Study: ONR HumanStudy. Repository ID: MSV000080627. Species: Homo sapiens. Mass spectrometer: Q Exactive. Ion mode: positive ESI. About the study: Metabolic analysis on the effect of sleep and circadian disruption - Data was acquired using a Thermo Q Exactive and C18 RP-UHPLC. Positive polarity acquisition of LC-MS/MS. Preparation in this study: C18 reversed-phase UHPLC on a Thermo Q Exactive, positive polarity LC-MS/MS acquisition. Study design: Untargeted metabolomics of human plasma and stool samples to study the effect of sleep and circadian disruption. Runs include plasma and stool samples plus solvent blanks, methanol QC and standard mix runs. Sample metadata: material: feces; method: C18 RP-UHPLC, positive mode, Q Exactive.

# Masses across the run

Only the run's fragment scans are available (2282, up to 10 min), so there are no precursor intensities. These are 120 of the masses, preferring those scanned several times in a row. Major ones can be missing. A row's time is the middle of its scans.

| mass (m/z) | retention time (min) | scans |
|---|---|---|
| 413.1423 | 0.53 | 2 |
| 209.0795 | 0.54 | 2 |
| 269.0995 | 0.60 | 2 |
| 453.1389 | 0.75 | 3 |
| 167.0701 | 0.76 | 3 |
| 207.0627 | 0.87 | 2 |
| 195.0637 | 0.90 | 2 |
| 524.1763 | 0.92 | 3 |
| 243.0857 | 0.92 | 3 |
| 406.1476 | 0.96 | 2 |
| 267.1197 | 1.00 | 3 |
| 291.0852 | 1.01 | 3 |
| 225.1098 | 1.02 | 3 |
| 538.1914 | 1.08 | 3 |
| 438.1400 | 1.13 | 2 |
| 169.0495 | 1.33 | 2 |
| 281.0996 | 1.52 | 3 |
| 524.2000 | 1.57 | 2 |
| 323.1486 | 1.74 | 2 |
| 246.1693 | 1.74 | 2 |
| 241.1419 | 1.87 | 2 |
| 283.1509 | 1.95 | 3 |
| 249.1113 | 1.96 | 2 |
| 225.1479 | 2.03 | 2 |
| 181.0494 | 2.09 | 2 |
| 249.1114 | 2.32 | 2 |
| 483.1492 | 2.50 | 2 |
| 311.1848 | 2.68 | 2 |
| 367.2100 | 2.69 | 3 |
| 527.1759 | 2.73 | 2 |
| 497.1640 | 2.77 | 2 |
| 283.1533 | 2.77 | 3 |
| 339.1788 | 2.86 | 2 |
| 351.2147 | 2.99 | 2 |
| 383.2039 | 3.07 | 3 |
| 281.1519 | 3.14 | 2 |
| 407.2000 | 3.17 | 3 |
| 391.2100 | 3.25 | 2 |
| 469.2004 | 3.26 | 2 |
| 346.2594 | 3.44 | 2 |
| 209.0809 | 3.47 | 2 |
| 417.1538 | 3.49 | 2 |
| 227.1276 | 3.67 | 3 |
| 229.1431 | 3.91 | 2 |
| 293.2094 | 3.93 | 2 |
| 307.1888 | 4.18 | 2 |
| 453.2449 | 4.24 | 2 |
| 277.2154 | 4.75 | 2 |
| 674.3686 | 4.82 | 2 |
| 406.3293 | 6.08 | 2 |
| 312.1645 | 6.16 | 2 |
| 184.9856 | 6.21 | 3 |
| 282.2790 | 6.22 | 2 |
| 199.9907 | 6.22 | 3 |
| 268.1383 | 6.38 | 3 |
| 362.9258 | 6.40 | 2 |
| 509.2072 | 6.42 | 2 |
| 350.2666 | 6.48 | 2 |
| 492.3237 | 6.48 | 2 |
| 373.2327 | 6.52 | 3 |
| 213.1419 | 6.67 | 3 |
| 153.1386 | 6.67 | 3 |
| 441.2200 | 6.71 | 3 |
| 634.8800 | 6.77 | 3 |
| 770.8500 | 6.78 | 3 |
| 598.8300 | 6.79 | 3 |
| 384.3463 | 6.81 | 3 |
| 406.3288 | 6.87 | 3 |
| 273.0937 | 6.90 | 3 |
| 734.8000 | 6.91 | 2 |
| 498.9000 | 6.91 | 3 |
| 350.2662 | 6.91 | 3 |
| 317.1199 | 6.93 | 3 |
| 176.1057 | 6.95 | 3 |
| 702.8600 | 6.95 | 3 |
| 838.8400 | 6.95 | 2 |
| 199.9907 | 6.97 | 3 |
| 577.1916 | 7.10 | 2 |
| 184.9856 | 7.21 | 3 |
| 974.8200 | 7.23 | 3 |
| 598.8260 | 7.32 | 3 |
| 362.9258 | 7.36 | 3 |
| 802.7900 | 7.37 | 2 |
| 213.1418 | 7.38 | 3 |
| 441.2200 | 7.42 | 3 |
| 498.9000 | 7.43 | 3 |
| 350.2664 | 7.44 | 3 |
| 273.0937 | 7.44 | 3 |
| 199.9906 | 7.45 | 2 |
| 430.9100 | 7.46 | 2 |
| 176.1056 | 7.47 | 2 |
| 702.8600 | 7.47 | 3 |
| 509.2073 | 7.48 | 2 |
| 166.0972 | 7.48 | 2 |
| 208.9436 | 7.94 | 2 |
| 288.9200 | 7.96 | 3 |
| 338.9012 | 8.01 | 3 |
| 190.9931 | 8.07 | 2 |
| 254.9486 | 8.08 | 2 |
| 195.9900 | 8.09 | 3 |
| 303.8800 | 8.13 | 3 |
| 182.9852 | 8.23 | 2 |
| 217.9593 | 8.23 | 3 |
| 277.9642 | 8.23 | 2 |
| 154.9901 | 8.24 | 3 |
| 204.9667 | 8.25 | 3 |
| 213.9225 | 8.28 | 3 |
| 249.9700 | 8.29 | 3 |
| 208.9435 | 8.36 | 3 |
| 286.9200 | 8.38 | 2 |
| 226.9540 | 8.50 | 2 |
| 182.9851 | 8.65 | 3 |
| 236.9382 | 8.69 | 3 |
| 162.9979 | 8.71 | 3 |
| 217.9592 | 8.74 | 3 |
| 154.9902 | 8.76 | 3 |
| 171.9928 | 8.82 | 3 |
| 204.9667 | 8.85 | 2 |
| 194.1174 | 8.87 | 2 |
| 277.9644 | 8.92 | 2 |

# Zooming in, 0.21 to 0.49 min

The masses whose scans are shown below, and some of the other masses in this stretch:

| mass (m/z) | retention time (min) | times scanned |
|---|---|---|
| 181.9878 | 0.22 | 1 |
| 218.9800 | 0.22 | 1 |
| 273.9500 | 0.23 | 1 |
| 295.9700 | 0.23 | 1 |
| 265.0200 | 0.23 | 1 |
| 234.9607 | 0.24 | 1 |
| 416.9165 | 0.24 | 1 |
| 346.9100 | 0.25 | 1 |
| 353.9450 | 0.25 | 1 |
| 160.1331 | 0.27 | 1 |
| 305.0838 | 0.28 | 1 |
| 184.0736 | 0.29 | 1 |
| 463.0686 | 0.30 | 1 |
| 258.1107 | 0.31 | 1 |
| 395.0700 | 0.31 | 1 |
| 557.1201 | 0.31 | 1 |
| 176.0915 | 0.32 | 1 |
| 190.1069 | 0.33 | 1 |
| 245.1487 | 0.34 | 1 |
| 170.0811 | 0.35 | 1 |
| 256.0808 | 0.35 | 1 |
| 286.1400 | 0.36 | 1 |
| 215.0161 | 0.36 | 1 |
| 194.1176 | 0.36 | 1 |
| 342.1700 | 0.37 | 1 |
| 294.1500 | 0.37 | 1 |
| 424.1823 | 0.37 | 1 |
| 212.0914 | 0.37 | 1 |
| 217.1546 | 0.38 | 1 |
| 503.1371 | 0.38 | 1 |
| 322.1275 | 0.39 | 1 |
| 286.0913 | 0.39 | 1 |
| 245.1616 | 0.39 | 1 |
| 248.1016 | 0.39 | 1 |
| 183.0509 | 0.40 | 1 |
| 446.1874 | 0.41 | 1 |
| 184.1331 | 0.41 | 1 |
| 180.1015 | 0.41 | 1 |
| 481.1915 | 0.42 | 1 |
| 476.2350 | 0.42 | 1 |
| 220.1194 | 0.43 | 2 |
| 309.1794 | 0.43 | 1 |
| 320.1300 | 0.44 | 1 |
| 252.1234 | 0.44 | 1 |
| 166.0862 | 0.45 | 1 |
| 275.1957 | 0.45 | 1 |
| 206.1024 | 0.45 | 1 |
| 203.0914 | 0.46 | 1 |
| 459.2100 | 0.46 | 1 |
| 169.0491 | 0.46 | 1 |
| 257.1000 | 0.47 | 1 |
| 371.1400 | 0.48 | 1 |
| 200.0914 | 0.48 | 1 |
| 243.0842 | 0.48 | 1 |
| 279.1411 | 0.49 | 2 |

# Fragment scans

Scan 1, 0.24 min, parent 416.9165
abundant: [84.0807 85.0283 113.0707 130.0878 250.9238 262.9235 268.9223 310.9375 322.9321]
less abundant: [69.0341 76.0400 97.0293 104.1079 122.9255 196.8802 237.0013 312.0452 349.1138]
Small ions: 113.0707 C5H9N2O+, 104.1079 C5H14NO+, 97.0293 C5H5O2+, 85.0283 C4H5O2+, 84.0807 C5H10N+, 76.0400 C2H6NO2+.

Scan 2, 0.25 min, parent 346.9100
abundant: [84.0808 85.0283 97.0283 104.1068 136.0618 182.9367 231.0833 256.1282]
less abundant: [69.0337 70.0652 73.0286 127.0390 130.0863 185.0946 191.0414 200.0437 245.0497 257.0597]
Small ions: 104.1068 C5H14NO+, 85.0283 C4H5O2+, 84.0808 C5H10N+, 73.0286 C3H5O2+, 70.0652 C4H8N+.

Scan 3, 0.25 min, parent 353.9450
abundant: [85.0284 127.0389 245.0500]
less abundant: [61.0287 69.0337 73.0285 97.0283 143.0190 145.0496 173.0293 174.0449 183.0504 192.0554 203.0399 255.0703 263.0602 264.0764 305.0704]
Small ions: 85.0284 C4H5O2+, 73.0285 C3H5O2+, 61.0287 C2H5O2+.

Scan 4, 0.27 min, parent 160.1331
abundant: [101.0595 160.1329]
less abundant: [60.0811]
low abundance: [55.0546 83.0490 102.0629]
Ion formula C8H18NO2+; adduct and structure open.
Peaks:
- 55.0546 = C4H7+
- 60.0811 = C3H10N+
- 83.0490 = C5H7O+
- 101.0595 = C5H9O2+ (C3H9N lost)
- 160.1329 = C8H18NO2+ precursor

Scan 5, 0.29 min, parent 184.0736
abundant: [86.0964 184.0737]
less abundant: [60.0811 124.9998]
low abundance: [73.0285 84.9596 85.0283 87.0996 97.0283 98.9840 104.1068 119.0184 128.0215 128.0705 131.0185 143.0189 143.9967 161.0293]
[M+H]+ of C5H14NO4P. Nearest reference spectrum Phosphocholine, C[N+](C)(C)CCOP(=O)([O-])O; the fit is partial, so an isomer is as likely.
Peaks:
- 60.0811 = C3H10N+
- 86.0964 = C5H12N+ (H3PO4 lost)
- 98.9840 = H4O4P+ (C5H11N lost)
- 104.1068 = C5H14NO+ (HPO3 lost)
- 124.9998 = C2H6O4P+ (C3H9N lost)
- 184.0737 = C5H15NO4P+ precursor

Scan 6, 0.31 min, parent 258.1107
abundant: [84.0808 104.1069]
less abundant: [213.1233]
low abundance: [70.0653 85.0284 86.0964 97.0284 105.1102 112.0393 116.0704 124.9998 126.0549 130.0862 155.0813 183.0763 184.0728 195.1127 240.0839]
Ion formula C8H21NO6P+; adduct and structure open. Likely class: Glycerophospholipids.
Peaks:
- 70.0653 = C4H8N+
- 84.0808 = C5H10N+
- 85.0284 = C4H5O2+
- 86.0964 = C5H12N+
- 97.0284 = C5H5O2+
- 104.1069 = C5H14NO+
- 112.0393 = C5H6NO2+
- 116.0704 = C5H10NO2+
- 124.9998 = C2H6O4P+
- 126.0549 = C6H8NO2+
- 130.0862 = C6H12NO2+
- 184.0728 = C5H15NO4P+ (C3H6O2 lost)

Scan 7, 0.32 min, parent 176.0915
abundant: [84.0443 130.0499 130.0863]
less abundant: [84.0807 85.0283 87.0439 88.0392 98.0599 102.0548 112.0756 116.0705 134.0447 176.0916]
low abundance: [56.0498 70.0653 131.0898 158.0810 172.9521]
Likely formula C7H13NO4 ([M+H]+, ion C7H14NO4+). Likely class: Carboxylic acids and derivatives.
Ranked candidates for C7H13NO4 [M+H]+:
- Poly(gamma-ethyl L-glutamate), CCOC(=O)CCC(N)C(=O)O (48%)
- other (52%)
Peaks:
- 56.0498 = C3H6N+
- 70.0653 = C4H8N+
- 84.0443 = C4H6NO+ (C3H8O3 lost)
- 84.0807 = C5H10N+ (C2H4O4 lost)
- 85.0283 = C4H5O2+ (C3H9NO2 lost)
- 87.0439 = C4H7O2+ (C3H7NO2 lost)
- 88.0392 = C3H6NO2+ (C4H8O2 lost)
- 98.0599 = C5H8NO+ (C2H6O3 lost)
- 102.0548 = C4H8NO2+ (C3H6O2 lost)
- 112.0756 = C6H10NO+ (CH2O2 + H2O lost)
- 116.0705 = C5H10NO2+ (C2H4O2 lost)
- 130.0499 = C5H8NO3+ (C2H6O lost)
- 130.0863 = C6H12NO2+ (CH2O2 lost)
- 134.0447 = C4H8NO4+ (C3H6 lost)
- 158.0810 = C7H12NO3+ (H2O lost)
- 176.0916 = C7H14NO4+ precursor

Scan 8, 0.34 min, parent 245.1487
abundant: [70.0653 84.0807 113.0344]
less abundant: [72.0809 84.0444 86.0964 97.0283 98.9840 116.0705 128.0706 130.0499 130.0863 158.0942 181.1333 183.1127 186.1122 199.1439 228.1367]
Candidate ion formulas, none certain: C11H21N2O4+ 0.77. Top candidate: [M+H]+ of C11H20N2O4. If C11H21N2O4+: assigned ions: 199.1439 C10H19N2O2+, 186.1122 C9H16NO3+, 183.1127 C9H15N2O2+, 181.1333 C10H17N2O+, 130.0863 C6H12NO2+, 130.0499 C5H8NO3+, 128.0706 C6H10NO2+, 116.0705 C5H10NO2+, 113.0344 C4H5N2O2+, 97.0283 C5H5O2+, 86.0964 C5H12N+, 84.0807 C5H10N+, 84.0444 C4H6NO+, 72.0809 C4H10N+, 70.0653 C4H8N+. Neutral losses: CH2O2 to 199.1439, CH2O2 + H2O to 181.1333.

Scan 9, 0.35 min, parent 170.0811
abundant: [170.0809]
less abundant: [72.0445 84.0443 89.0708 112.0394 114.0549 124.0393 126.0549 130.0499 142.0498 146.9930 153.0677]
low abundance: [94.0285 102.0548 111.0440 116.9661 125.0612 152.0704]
Ion formula C8H12NO3+; adduct and structure open.
Peaks:
- 72.0445 = C3H6NO+ (C5H6O2 lost)
- 84.0443 = C4H6NO+ (C4H6O2 lost)
- 94.0285 = C5H4NO+ (C3H8O2 lost)
- 102.0548 = C4H8NO2+ (C4H4O lost)
- 111.0440 = C6H7O2+ (C2H5NO lost)
- 112.0394 = C5H6NO2+ (C3H6O lost)
- 114.0549 = C5H8NO2+ (C3H4O lost)
- 124.0393 = C6H6NO2+ (C2H6O lost)
- 126.0549 = C6H8NO2+ (C2H4O lost)
- 130.0499 = C5H8NO3+ (C3H4 lost)
- 142.0498 = C6H8NO3+ (C2H4 lost)
- 152.0704 = C8H10NO2+ (H2O lost)
- 170.0809 = C8H12NO3+ precursor

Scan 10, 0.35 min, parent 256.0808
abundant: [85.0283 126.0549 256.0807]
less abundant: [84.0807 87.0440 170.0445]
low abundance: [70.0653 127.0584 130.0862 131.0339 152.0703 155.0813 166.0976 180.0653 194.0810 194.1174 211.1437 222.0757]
Ion formula C11H14NO6+; adduct and structure open.
Ranked candidates for C11H13NO6 [M+H]+:
- Diroximel, COC(=O)C=CC(=O)OCCN1C(=O)CCC1=O (34%)
- 2-(3-hydroxy-2-methyl-4-oxo-1-pyridinyl)pentanedioic acid, Cc1c(O)c(=O)ccn1C(CCC(=O)O)C(=O)O (20%)
- other (46%)
Peaks:
- 70.0653 = C4H8N+
- 84.0807 = C5H10N+
- 85.0283 = C4H5O2+
- 87.0440 = C4H7O2+
- 126.0549 = C6H8NO2+
- 131.0339 = C5H7O4+
- 152.0703 = C8H10NO2+
- 170.0445 = C7H8NO4+ (C4H6O2 lost)
- 180.0653 = C9H10NO3+ (C2H4O3 lost)
- 194.0810 = C10H12NO3+ (CH2O3 lost)
- 256.0807 = C11H14NO6+ precursor

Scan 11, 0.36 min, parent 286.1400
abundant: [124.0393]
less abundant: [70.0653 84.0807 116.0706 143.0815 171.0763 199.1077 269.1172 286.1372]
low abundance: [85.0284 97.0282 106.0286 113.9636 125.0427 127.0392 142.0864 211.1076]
Likely formula C12H19N3O5 ([M+H]+, ion C12H20N3O5+).
Peaks:
- 70.0653 = C4H8N+
- 84.0807 = C5H10N+
- 85.0284 = C4H5O2+
- 97.0282 = C5H5O2+
- 106.0286 = C6H4NO+
- 116.0706 = C5H10NO2+
- 124.0393 = C6H6NO2+
- 127.0392 = C6H7O3+
- 142.0864 = C7H12NO2+
- 143.0815 = C6H11N2O2+
- 171.0763 = C7H11N2O3+
- 199.1077 = C9H15N2O3+ (C3H5NO2 lost)
- 211.1076 = C10H15N2O3+ (C2H5NO2 lost)
- 286.1372 = C12H20N3O5+ precursor

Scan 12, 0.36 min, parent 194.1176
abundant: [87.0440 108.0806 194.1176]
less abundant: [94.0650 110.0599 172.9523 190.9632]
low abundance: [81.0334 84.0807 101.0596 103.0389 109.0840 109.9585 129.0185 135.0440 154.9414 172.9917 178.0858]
Likely formula C11H15NO2 ([M+H]+, ion C11H16NO2+).
Peaks:
- 81.0334 = C5H5O+
- 84.0807 = C5H10N+
- 87.0440 = C4H7O2+
- 94.0650 = C6H8N+
- 101.0596 = C5H9O2+ (C6H7N lost)
- 108.0806 = C7H10N+ (C4H6O2 lost)
- 110.0599 = C6H8NO+ (C5H8O lost)
- 135.0440 = C8H7O2+ (C3H9N lost)
- 178.0858 = C10H12NO2+ (CH4 lost)
- 194.1176 = C11H16NO2+ precursor

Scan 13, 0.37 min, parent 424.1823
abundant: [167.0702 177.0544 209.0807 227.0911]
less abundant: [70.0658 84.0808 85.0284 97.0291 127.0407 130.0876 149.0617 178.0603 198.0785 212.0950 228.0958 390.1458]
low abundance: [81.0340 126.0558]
Ion formula C17H30NO11+; adduct and structure open.
Peaks:
- 81.0340 = C5H5O+
- 85.0284 = C4H5O2+
- 97.0291 = C5H5O2+
- 167.0702 = C9H11O3+
- 177.0544 = C10H9O3+
- 209.0807 = C11H13O4+
- 227.0911 = C11H15O5+

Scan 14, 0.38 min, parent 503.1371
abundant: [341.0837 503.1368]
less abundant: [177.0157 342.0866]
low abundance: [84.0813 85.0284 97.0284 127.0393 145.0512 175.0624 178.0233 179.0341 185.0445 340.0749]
Likely formula C19H28O14 ([M+Na]+, ion C19H28NaO14+).
Ranked candidates for C19H28O14 [M+Na]+:
- COc1cc(O)cc(OC2OC(CO)C(O)C(O)C2O)c1OC1OC(CO)C(O)C(O)C1O (in silico) (11%)
- COc1c(OC2OC(CO)C(O)C(O)C2O)ccc(OC2OC(CO)C(O)C(O)C2O)c1O (in silico) (4%)
- COc1cc(OC2OC(CO)C(O)C(O)C2O)cc(O)c1OC1OC(CO)C(O)C(O)C1O (in silico) (4%)
- other (81%)
Peaks:
- 85.0284 = C4H5O2+
- 97.0284 = C5H5O2+
- 127.0393 = C6H7O3+
- 177.0157 = C7H6NaO4+
- 179.0341 = C9H7O4+
- 185.0445 = C8H9O5+
- 341.0837 = C13H18NaO9+
- 503.1368 = C19H28NaO14+ precursor

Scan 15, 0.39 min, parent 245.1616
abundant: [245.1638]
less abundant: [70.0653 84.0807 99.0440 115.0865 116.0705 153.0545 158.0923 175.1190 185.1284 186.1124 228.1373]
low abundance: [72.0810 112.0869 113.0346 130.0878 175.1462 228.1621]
Level 3: C10H20N4O3 | [M+H]+ | C4:0 N-Acyl Arginine or isomer | CCCC(=O)NC(CCCN=C(N)N)C(=O)O.
Peaks:
- 70.0653 = C4H8N+
- 72.0810 = C4H10N+
- 112.0869 = C5H10N3+
- 113.0346 = C4H5N2O2+
- 115.0865 = C5H11N2O+
- 116.0705 = C5H10NO2+
- 158.0923 = C6H12N3O2+ (C4H9NO lost)
- 175.1190 = C6H15N4O2+ (C4H6O lost)
- 185.1284 = C9H17N2O2+ (CH4N2O lost)
- 186.1124 = C9H16NO3+ (CH5N3 lost)

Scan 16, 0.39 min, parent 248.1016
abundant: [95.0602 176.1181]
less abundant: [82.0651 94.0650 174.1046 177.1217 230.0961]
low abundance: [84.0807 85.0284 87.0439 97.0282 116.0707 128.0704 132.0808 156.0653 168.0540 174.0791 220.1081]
Ion formula C12H14N3O3+; adduct and structure open. Likely class: Carboxylic acids and derivatives.
Peaks:
- 82.0651 = C5H8N+
- 84.0807 = C5H10N+
- 85.0284 = C4H5O2+
- 87.0439 = C4H7O2+
- 94.0650 = C6H8N+
- 95.0602 = C5H7N2+
- 97.0282 = C5H5O2+
- 116.0707 = C5H10NO2+
- 128.0704 = C6H10NO2+
- 132.0808 = C9H10N+
- 156.0653 = C7H10NO3+ (C5H4N2 lost)
- 176.1181 = C10H14N3+ (C2O3 lost)
- 220.1081 = C11H14N3O2+ (CO lost)

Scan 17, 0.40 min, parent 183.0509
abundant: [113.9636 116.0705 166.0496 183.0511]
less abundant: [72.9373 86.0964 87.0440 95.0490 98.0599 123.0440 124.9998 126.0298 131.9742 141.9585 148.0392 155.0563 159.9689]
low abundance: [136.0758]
Best ion formula, uncertain: C6H7N4O3+. This spectrum alone may not be enough to confirm it.

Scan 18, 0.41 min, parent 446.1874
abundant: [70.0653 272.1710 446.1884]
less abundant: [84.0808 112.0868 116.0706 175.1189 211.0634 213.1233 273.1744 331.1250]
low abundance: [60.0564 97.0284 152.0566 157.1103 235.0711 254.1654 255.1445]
Likely formula C17H27N5O9 ([M+H]+, ion C17H28N5O9+).
Peaks:
- 70.0653 = C4H8N+
- 84.0808 = C5H10N+
- 97.0284 = C5H5O2+
- 112.0868 = C5H10N3+
- 116.0706 = C5H10NO2+
- 152.0566 = C5H6N5O+
- 175.1189 = C6H15N4O2+
- 213.1233 = C10H17N2O3+
- 235.0711 = C11H11N2O4+
- 254.1654 = C16H20N3+
- 272.1710 = C11H22N5O3+
- 331.1250 = C12H19N4O7+
- 446.1884 = C17H28N5O9+ precursor

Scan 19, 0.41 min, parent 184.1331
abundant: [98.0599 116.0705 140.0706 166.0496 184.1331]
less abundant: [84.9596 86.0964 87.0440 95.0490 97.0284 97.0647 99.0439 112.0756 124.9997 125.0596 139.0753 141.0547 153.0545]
Likely formula C10H17NO2 ([M+H]+, ion C10H18NO2+).
Peaks:
- 86.0964 = C5H12N+ (C5H6O2 lost)
- 87.0440 = C4H7O2+ (C6H11N lost)
- 95.0490 = C6H7O+ (C4H11NO lost)
- 97.0284 = C5H5O2+ (C5H13N lost)
- 97.0647 = C6H9O+ (C4H9NO lost)
- 98.0599 = C5H8NO+ (C5H10O lost)
- 99.0439 = C5H7O2+ (C5H11N lost)
- 112.0756 = C6H10NO+ (C4H8O lost)
- 116.0705 = C5H10NO2+ (C5H8 lost)
- 125.0596 = C7H9O2+ (C3H9N lost)
- 139.0753 = C8H11O2+ (C2H7N lost)
- 140.0706 = C7H10NO2+ (C3H8 lost)
- 184.1331 = C10H18NO2+ precursor

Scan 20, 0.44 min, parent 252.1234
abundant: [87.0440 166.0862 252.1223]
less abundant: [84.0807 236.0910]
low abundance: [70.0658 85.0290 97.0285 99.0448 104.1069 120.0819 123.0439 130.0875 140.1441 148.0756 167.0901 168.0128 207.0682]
Ion formula C13H18NO4+; adduct and structure open.
Peaks:
- 70.0658 = C4H8N+
- 84.0807 = C5H10N+
- 85.0290 = C4H5O2+
- 87.0440 = C4H7O2+
- 97.0285 = C5H5O2+
- 99.0448 = C5H7O2+
- 104.1069 = C5H14NO+
- 120.0819 = C8H10N+
- 123.0439 = C7H7O2+
- 148.0756 = C9H10NO+
- 166.0862 = C9H12NO2+ (C4H6O2 lost)
- 236.0910 = C12H14NO4+ (CH4 lost)
- 252.1223 = C13H18NO4+ precursor

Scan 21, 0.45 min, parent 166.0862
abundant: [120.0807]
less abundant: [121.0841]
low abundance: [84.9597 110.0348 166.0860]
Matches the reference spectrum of Phenylalanine. Formula C9H11NO2, ion [M+H]+, structure NC(Cc1ccccc1)C(=O)O.
Peaks:
- 120.0807 = C8H10N+ (CH2O2 lost)
- 166.0860 = C9H12NO2+ precursor

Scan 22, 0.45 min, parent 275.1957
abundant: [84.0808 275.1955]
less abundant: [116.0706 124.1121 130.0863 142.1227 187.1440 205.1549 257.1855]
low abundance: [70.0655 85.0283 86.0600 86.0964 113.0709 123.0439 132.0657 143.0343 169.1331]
Likely formula C13H26N2O4 ([M+H]+, ion C13H27N2O4+).
Ranked candidates for C13H26N2O4 [M+H]+:
- CCCC(=O)NC(CCCCNCC(C)O)C(=O)O (in silico) (13%)
- other (87%)
Peaks:
- 70.0655 = C4H8N+
- 84.0808 = C5H10N+
- 85.0283 = C4H5O2+
- 86.0600 = C4H8NO+
- 86.0964 = C5H12N+
- 113.0709 = C5H9N2O+
- 116.0706 = C5H10NO2+
- 123.0439 = C7H7O2+
- 124.1121 = C8H14N+
- 130.0863 = C6H12NO2+
- 132.0657 = C5H10NO3+
- 142.1227 = C8H16NO+
- 143.0343 = C6H7O4+
- 169.1331 = C9H17N2O+
- 187.1440 = C9H19N2O2+ (C4H8O2 lost)
- 205.1549 = C9H21N2O3+ (C4H6O lost)
- 257.1855 = C13H25N2O3+ (H2O lost)
- 275.1955 = C13H27N2O4+ precursor

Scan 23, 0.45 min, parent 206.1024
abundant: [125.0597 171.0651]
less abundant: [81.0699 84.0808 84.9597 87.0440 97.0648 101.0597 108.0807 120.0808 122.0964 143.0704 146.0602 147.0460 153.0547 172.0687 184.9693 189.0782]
Ion formula C8H16NO5+; adduct and structure open.
Peaks:
- 81.0699 = C6H9+
- 87.0440 = C4H7O2+
- 97.0648 = C6H9O+
- 101.0597 = C5H9O2+
- 125.0597 = C7H9O2+
- 143.0704 = C7H11O3+ (CH5NO2 lost)
- 153.0547 = C8H9O3+ (2 H2O + NH3 lost)
- 171.0651 = C8H11O4+ (H2O + NH3 lost)

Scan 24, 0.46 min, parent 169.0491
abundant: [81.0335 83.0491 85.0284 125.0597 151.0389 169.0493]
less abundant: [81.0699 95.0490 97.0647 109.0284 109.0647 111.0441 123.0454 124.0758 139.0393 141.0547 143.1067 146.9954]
Ion formula C8H9O4+; adduct and structure open.
Peaks:
- 81.0335 = C5H5O+ (C3H4O3 lost)
- 81.0699 = C6H9+ (C2O4 lost)
- 83.0491 = C5H7O+ (C3H2O3 lost)
- 85.0284 = C4H5O2+ (C4H4O2 lost)
- 95.0490 = C6H7O+ (C2H2O3 lost)
- 97.0647 = C6H9O+ (C2O3 lost)
- 109.0284 = C6H5O2+ (C2H4O2 lost)
- 111.0441 = C6H7O2+ (C2H2O2 lost)
- 125.0597 = C7H9O2+ (CO2 lost)
- 139.0393 = C7H7O3+ (CH2O lost)
- 141.0547 = C7H9O3+ (CO lost)
- 151.0389 = C8H7O3+ (H2O lost)
- 169.0493 = C8H9O4+ precursor

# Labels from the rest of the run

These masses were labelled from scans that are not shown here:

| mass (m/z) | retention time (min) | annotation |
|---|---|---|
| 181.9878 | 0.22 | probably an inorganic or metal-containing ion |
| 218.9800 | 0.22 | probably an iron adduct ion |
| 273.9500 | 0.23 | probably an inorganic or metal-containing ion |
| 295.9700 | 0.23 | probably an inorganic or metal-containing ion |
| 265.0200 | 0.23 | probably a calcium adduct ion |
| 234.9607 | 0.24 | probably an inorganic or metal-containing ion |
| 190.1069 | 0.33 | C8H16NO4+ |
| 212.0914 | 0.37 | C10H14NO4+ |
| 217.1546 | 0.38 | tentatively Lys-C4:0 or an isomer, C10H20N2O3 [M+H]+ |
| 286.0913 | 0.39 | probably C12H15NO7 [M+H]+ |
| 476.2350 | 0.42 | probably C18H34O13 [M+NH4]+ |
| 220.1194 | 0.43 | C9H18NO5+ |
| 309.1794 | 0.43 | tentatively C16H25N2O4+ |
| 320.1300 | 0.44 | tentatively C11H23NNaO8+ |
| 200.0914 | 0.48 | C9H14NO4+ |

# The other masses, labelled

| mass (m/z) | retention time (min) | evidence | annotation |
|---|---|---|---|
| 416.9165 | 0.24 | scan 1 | no label |
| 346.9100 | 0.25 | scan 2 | no label |
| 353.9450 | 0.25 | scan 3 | no label |
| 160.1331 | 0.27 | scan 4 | C8H18NO2+ |
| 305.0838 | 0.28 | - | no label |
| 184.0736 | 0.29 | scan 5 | tentatively Phosphocholine or an isomer, C5H14NO4P [M+H]+ |
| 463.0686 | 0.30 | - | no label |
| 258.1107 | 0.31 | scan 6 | C8H21NO6P+ |
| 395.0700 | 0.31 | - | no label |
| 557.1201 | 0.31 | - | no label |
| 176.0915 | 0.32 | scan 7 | probably C7H13NO4 [M+H]+ |
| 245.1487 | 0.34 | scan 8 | no label |
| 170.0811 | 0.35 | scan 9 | C8H12NO3+ |
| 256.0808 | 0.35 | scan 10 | C11H14NO6+ |
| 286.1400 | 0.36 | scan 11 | probably C12H19N3O5 [M+H]+ |
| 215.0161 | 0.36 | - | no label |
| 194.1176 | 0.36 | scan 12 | probably C11H15NO2 [M+H]+ |
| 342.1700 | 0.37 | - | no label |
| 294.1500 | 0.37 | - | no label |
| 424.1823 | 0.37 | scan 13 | C17H30NO11+ |
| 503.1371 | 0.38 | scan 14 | probably C19H28O14 [M+Na]+ |
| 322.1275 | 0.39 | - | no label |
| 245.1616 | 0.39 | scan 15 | tentatively C4:0 N-Acyl Arginine or an isomer, C10H20N4O3 [M+H]+ |
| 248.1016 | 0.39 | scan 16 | C12H14N3O3+ |
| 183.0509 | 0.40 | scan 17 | tentatively C6H7N4O3+ |
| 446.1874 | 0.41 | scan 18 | probably C17H27N5O9 [M+H]+ |
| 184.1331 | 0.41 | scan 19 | probably C10H17NO2 [M+H]+ |
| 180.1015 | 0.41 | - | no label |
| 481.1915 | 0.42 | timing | probably [M+Na]+ of the molecule that gives 476.2350 (C18H34O13) |
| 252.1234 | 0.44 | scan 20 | C13H18NO4+ |
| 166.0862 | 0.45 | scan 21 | putatively Phenylalanine, C9H11NO2 [M+H]+ |
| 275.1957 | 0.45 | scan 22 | probably C13H26N2O4 [M+H]+ |
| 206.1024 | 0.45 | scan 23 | C8H16NO5+ |
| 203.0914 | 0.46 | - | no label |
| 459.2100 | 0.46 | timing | probably [M+H]+ of the molecule that gives 476.2350 (C18H34O13) |
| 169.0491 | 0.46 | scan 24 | C8H9O4+ |
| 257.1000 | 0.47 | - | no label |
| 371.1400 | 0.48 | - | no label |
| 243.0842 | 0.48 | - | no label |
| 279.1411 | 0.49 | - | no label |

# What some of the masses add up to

- At 0.42 min, 3 masses probably come from one molecule, C18H34O13: 476.2350 [M+NH4]+, 459.2100 [M+H]+ and 481.1915 [M+Na]+.